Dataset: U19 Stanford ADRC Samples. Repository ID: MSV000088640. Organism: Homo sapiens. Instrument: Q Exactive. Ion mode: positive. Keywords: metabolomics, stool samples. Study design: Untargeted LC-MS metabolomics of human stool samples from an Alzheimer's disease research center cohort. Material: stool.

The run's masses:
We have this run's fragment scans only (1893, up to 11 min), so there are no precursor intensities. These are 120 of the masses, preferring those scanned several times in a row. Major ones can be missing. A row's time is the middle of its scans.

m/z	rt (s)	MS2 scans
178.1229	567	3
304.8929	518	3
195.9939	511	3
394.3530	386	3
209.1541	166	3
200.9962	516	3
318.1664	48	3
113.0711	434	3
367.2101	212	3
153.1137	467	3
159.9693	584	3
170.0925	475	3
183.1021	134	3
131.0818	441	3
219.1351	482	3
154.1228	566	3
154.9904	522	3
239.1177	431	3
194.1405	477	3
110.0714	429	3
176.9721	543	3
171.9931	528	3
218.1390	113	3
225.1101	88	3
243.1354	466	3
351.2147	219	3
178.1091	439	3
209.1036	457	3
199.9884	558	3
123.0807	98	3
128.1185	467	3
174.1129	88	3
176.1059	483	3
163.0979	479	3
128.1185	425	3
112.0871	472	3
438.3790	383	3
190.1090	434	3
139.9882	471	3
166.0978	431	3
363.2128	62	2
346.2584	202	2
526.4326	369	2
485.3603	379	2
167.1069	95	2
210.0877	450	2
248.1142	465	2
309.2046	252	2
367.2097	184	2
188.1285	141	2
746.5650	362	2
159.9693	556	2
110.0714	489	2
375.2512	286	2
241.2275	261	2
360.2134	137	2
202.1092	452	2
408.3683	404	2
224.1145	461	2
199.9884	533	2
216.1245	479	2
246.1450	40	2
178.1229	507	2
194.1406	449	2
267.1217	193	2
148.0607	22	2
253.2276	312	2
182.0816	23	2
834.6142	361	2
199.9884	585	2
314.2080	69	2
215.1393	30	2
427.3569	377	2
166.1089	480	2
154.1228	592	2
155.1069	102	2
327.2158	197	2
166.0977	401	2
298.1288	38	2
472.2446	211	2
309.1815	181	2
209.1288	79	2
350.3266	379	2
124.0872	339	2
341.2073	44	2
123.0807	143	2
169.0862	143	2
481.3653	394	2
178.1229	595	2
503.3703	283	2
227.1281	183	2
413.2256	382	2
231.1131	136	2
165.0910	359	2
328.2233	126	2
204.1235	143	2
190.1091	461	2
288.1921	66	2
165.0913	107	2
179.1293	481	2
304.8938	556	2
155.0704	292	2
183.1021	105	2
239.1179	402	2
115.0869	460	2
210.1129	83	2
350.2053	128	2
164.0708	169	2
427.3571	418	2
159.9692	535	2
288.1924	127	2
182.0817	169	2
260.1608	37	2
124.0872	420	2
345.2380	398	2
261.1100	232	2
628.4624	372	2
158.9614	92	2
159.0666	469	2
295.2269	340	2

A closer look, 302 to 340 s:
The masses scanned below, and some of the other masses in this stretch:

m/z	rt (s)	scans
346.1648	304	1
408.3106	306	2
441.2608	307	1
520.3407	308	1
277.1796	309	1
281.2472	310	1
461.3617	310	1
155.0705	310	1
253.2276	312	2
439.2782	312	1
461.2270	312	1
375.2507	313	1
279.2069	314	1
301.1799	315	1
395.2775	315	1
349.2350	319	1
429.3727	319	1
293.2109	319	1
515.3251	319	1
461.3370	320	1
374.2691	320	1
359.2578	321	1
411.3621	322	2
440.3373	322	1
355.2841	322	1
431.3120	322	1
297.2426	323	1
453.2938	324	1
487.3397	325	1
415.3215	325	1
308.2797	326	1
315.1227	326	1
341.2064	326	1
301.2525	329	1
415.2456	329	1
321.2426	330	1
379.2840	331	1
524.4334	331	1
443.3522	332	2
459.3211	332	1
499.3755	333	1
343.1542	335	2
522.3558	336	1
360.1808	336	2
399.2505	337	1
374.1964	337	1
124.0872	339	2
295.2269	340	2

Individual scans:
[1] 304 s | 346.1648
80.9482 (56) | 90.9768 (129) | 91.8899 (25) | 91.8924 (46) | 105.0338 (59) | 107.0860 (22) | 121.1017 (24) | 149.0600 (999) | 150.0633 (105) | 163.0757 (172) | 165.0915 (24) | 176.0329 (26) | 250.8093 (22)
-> C19H24NO5+; most likely C19H20O5 as [M+NH4]+. No structure assigned.
Candidates for C19H20O5 [M+NH4]+, with the chance of each:
- 0.29 3-(2-benzoyloxyethoxy)propyl benzoate, O=C(OCCCOCCOC(=O)c1ccccc1)c1ccccc1
- 0.20 2-(2-benzoyloxypropoxy)ethyl benzoate, CC(COCCOC(=O)c1ccccc1)OC(=O)c1ccccc1
- 0.06 2-(1-benzoyloxypropan-2-yloxy)ethyl benzoate, CC(COC(=O)c1ccccc1)OCCOC(=O)c1ccccc1
- 0.45 other

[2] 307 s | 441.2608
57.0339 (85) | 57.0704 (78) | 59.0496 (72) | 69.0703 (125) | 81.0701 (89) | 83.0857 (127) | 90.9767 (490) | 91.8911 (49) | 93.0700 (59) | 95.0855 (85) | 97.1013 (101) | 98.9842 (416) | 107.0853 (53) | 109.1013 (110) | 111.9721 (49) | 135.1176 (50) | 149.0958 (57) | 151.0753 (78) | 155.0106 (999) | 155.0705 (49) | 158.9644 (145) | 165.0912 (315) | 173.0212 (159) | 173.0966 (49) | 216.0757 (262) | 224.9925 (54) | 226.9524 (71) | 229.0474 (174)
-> A weak lead: LPG O-14:1, C20H41O8P, [M+H]+.

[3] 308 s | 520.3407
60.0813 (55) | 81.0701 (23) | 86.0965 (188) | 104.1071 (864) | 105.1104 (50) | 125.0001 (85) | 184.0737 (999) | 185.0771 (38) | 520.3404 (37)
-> Fragments are those of a lysophosphatidylcholine. Mass fits LPC 18:2, C26H50NO7P, as [M+H]+. Double-bond position and branching are not determined.

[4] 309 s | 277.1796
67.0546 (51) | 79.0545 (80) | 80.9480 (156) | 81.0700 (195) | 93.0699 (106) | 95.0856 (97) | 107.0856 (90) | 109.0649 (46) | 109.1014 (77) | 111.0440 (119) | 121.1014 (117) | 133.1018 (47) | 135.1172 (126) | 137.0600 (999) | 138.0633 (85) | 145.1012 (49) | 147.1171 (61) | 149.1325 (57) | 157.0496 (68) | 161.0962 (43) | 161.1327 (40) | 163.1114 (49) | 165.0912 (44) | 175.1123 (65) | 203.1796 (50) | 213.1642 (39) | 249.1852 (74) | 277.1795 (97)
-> Ion formula C17H25O3+; adduct and structure open.
Candidates for C17H24O3 [M+H]+, with the chance of each:
- 0.11 shogaol, CCCCCC=CC(=O)CCc1ccc(O)c(OC)c1
- 0.89 other

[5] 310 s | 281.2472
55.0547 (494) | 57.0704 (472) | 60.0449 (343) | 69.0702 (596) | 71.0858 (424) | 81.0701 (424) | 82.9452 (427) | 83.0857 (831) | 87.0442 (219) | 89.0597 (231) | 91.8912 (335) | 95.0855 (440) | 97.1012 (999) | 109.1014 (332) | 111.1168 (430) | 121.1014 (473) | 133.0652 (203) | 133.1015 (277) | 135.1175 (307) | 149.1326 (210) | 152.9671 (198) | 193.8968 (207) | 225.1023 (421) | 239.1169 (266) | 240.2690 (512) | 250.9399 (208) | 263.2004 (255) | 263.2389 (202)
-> Ion formula C18H33O2+; adduct and structure open.

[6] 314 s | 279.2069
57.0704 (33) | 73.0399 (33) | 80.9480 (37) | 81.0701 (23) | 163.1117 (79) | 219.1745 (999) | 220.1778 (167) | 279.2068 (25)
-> C16H27N2O2+; most likely C16H26N2O2 as [M+H]+. No structure assigned.

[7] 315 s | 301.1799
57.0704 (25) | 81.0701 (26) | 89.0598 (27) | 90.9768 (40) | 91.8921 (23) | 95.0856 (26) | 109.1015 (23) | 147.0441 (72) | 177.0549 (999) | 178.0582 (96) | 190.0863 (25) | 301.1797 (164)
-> Tentative formulas, best first: C19H25O3+ 0.57.

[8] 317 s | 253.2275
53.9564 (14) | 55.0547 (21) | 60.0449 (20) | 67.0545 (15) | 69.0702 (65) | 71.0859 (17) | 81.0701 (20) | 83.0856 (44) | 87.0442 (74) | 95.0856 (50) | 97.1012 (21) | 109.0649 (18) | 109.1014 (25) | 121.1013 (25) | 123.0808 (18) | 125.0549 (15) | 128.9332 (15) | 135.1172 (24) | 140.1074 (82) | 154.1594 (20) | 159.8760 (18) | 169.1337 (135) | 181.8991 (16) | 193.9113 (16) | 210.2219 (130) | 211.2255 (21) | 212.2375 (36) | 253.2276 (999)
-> Ion formula C15H29N2O+; adduct and structure open.

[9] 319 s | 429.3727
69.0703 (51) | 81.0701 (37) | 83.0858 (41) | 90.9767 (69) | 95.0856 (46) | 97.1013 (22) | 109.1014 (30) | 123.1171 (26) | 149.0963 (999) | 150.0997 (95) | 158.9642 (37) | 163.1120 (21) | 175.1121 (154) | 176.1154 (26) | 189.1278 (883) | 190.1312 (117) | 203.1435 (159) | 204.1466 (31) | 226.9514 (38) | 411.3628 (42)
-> Ion formula C29H49O2+; adduct and structure open.

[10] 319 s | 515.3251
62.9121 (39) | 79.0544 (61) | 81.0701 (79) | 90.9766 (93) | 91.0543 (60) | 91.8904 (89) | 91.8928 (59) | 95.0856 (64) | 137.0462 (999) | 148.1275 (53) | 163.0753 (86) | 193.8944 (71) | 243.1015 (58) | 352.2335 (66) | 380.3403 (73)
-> Low-mass fragments fit 137.0462 C5H5N4O+, 95.0856 C7H11+, 91.0543 C7H7+, 81.0701 C6H9+, 79.0544 C6H7+.

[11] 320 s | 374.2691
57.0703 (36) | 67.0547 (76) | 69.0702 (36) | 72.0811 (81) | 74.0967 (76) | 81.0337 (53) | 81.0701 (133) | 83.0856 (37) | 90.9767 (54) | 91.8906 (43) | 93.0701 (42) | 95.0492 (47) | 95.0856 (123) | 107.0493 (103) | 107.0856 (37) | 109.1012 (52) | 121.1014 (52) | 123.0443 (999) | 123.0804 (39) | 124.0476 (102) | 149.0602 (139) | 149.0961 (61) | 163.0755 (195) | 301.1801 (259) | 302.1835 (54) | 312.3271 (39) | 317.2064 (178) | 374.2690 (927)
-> Ion formula C23H36NO3+; adduct and structure open.

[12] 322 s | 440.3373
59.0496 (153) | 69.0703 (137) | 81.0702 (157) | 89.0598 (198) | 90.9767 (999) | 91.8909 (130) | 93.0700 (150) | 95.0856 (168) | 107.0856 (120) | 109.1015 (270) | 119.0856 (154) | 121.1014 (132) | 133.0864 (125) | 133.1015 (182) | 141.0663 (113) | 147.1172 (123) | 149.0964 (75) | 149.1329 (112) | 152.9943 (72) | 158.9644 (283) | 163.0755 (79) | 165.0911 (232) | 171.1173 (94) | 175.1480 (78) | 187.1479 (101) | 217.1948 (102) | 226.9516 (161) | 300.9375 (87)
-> Ion formula probably C25H46NO5+.

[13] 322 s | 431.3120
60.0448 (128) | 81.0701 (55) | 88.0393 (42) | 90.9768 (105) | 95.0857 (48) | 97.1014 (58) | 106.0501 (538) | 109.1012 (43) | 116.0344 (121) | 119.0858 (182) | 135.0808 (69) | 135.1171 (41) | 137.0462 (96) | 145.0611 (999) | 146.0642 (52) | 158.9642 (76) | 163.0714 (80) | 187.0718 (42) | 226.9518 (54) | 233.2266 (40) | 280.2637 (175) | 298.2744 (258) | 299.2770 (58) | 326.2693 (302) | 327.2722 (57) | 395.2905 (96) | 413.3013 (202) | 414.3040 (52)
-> C22H43N2O6+; most likely C22H42N2O6 as [M+H]+. No structure assigned.

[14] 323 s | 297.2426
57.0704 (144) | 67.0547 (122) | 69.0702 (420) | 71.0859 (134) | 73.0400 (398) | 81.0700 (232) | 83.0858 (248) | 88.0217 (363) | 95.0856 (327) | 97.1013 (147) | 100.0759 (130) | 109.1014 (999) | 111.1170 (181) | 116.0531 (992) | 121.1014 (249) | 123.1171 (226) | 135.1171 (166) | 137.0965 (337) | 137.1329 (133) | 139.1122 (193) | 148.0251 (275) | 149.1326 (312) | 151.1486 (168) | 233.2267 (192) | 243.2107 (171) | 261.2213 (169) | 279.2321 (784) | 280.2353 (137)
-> Ion formula C18H33O3+; adduct and structure open.

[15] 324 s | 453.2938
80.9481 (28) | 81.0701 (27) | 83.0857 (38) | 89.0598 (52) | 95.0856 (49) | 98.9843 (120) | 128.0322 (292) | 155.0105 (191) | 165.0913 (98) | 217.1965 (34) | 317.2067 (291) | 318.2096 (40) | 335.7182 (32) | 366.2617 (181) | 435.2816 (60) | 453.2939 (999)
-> Appears at about the same time as scan 13, and the two masses fit one molecule, C22H42N2O6, as [M+H]+ there and [M+Na]+ here. That would make the ion C22H42N2NaO6+.
Candidates for C22H42N2O6 [M+Na]+, with the chance of each:
- 0.05 N-3-hydroxy-13-methyl-hexadecanoyl glycyl-serine, CC(C)CCCCCCCCCCCC(O)CC(=O)NCC(=O)NC(CO)C(=O)O
- 0.04 CCCCCCCCCCCCCCCC(=O)NC(CO)C(=O)NC(CO)C(=O)O (in silico)
- 0.03 CCCC(C)CCCCCCCCCC(O)CC(=O)NCC(=O)NC(CO)C(=O)O
- 0.88 other

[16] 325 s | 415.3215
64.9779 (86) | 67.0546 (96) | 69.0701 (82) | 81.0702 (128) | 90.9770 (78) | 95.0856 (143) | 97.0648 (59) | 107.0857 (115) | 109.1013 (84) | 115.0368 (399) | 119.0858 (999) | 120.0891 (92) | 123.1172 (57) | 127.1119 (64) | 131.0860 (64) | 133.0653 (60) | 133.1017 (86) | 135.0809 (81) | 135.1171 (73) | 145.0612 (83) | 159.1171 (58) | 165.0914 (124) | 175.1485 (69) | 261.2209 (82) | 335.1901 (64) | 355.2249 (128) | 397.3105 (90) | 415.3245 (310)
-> Ion formula C27H43O3+; adduct and structure open.

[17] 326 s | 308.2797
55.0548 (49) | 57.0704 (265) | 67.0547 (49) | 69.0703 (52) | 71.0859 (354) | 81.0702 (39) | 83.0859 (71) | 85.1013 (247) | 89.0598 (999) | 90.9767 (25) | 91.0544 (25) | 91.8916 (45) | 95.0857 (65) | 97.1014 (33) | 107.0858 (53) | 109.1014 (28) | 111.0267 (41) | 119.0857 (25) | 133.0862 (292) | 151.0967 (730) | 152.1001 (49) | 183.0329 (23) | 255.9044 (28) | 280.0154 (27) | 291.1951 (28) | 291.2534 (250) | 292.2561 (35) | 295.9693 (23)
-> C16H38NO4+; most likely C16H34O4 as [M+NH4]+. No structure assigned. Class: Organooxygen compounds.
Candidates for C16H34O4 [M+NH4]+, with the chance of each:
- 0.49 2-[2-(2-decoxyethoxy)ethoxy]ethanol, CCCCCCCCCCOCCOCCOCCO
- 0.14 2-[2-[2-(8-methylnonoxy)ethoxy]ethoxy]ethanol, CC(C)CCCCCCCOCCOCCOCCO
- 0.06 2-[2-[2-(3-methylnonoxy)ethoxy]ethoxy]ethanol, CCCCCCC(C)CCOCCOCCOCCO
- 0.04 2-[2-[2-(7-methylnonoxy)ethoxy]ethoxy]ethanol, CCC(C)CCCCCCOCCOCCOCCO
- 0.27 other

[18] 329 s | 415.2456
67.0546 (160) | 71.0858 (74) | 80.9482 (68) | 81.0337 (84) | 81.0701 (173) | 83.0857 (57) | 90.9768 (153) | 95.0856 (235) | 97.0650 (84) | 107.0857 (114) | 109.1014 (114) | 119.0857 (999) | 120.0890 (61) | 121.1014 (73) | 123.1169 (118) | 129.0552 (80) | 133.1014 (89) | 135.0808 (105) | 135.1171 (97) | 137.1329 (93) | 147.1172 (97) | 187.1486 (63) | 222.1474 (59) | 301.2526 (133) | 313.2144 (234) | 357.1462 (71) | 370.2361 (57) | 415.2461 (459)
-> C23H36NaO5+; most likely C23H36O5 as [M+Na]+. No structure assigned.

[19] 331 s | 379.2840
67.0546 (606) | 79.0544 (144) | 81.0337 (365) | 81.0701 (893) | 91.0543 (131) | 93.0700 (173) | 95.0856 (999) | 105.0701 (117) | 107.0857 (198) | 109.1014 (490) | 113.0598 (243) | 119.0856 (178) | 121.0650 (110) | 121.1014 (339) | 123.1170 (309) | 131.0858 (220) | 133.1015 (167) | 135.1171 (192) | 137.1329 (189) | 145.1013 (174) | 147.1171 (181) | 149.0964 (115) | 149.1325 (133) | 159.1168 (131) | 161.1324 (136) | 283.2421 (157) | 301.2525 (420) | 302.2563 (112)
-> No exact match. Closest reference: MG 18:3 ([M+H]+ 353.2686), shifted by +26.0157 (+C2H2). Likely C23H38O4, observed as [M+H]+. The scaffold is a hypothesis.

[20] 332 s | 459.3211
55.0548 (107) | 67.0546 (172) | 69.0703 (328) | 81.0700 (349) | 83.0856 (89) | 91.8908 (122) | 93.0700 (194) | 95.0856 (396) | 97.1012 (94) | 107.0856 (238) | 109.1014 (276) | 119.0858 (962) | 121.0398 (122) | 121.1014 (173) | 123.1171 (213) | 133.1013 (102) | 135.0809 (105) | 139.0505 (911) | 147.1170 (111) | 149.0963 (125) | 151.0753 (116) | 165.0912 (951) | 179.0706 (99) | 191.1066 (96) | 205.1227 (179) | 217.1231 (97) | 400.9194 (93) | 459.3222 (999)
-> Ion formula probably C27H43N2O4+.

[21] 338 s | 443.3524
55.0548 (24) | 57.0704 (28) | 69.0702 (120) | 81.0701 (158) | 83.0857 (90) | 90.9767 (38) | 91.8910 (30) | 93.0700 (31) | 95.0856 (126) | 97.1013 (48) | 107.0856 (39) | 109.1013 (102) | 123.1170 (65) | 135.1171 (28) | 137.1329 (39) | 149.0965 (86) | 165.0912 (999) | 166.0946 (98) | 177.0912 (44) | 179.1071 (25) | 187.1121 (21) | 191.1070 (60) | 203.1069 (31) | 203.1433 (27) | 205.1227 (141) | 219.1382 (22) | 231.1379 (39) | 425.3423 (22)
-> Ion formula C29H47O3+; adduct and structure open.

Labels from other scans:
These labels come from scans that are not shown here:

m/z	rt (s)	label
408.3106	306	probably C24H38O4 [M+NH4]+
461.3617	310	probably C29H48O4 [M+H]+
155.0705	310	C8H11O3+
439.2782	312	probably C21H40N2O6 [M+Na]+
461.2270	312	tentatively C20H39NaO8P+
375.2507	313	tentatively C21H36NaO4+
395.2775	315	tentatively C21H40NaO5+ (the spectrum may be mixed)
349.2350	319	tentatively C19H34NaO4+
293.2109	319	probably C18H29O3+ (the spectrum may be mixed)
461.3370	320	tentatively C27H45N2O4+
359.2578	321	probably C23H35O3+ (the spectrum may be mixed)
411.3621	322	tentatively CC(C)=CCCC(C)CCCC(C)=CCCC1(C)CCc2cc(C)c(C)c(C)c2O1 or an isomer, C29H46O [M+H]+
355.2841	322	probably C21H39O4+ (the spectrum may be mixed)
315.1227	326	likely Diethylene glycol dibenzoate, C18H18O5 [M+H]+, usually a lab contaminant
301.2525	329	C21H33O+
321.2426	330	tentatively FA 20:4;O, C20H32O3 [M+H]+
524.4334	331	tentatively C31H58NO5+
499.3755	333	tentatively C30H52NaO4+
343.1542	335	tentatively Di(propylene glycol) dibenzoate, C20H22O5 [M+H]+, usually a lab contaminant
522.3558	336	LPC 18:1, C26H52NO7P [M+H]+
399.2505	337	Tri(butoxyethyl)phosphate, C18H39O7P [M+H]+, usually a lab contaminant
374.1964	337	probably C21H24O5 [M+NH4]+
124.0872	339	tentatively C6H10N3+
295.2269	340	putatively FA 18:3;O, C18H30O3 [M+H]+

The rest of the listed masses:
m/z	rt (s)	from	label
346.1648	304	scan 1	probably C19H20O5 [M+NH4]+
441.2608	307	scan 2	tentatively LPG O-14:1, C20H41O8P [M+H]+
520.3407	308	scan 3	LPC 18:2, C26H50NO7P [M+H]+
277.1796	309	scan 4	C17H25O3+
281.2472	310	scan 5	C18H33O2+
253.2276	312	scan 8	C15H29N2O+
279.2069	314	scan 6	probably C16H26N2O2 [M+H]+
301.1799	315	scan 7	unassigned
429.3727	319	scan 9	C29H49O2+
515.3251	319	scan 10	unassigned
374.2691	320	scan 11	C23H36NO3+
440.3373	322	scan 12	tentatively C25H46NO5+
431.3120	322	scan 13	probably C22H42N2O6 [M+H]+
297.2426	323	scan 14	C18H33O3+
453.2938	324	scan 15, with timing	probably [M+Na]+ of the molecule that gives 431.3120 (C22H42N2O6)
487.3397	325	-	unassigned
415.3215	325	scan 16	C27H43O3+
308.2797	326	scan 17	probably C16H34O4 [M+NH4]+
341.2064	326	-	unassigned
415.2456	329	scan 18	probably C23H36O5 [M+Na]+
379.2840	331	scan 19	probably C23H38O4 [M+H]+
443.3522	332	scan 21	C29H47O3+
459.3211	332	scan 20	tentatively C27H43N2O4+
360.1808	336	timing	probably [M+NH4]+ of the molecule that gives 343.1542 (tentatively Di(propylene glycol) dibenzoate), usually a lab contaminant

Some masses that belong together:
- At 322 s, 2 masses probably come from one molecule, C22H42N2O6: 431.3120 [M+H]+ and 453.2938 [M+Na]+.
- At 335 s, 2 masses probably come from one molecule, tentatively Di(propylene glycol) dibenzoate (C20H22O5), usually a lab contaminant: 343.1542 [M+H]+ and 360.1808 [M+NH4]+.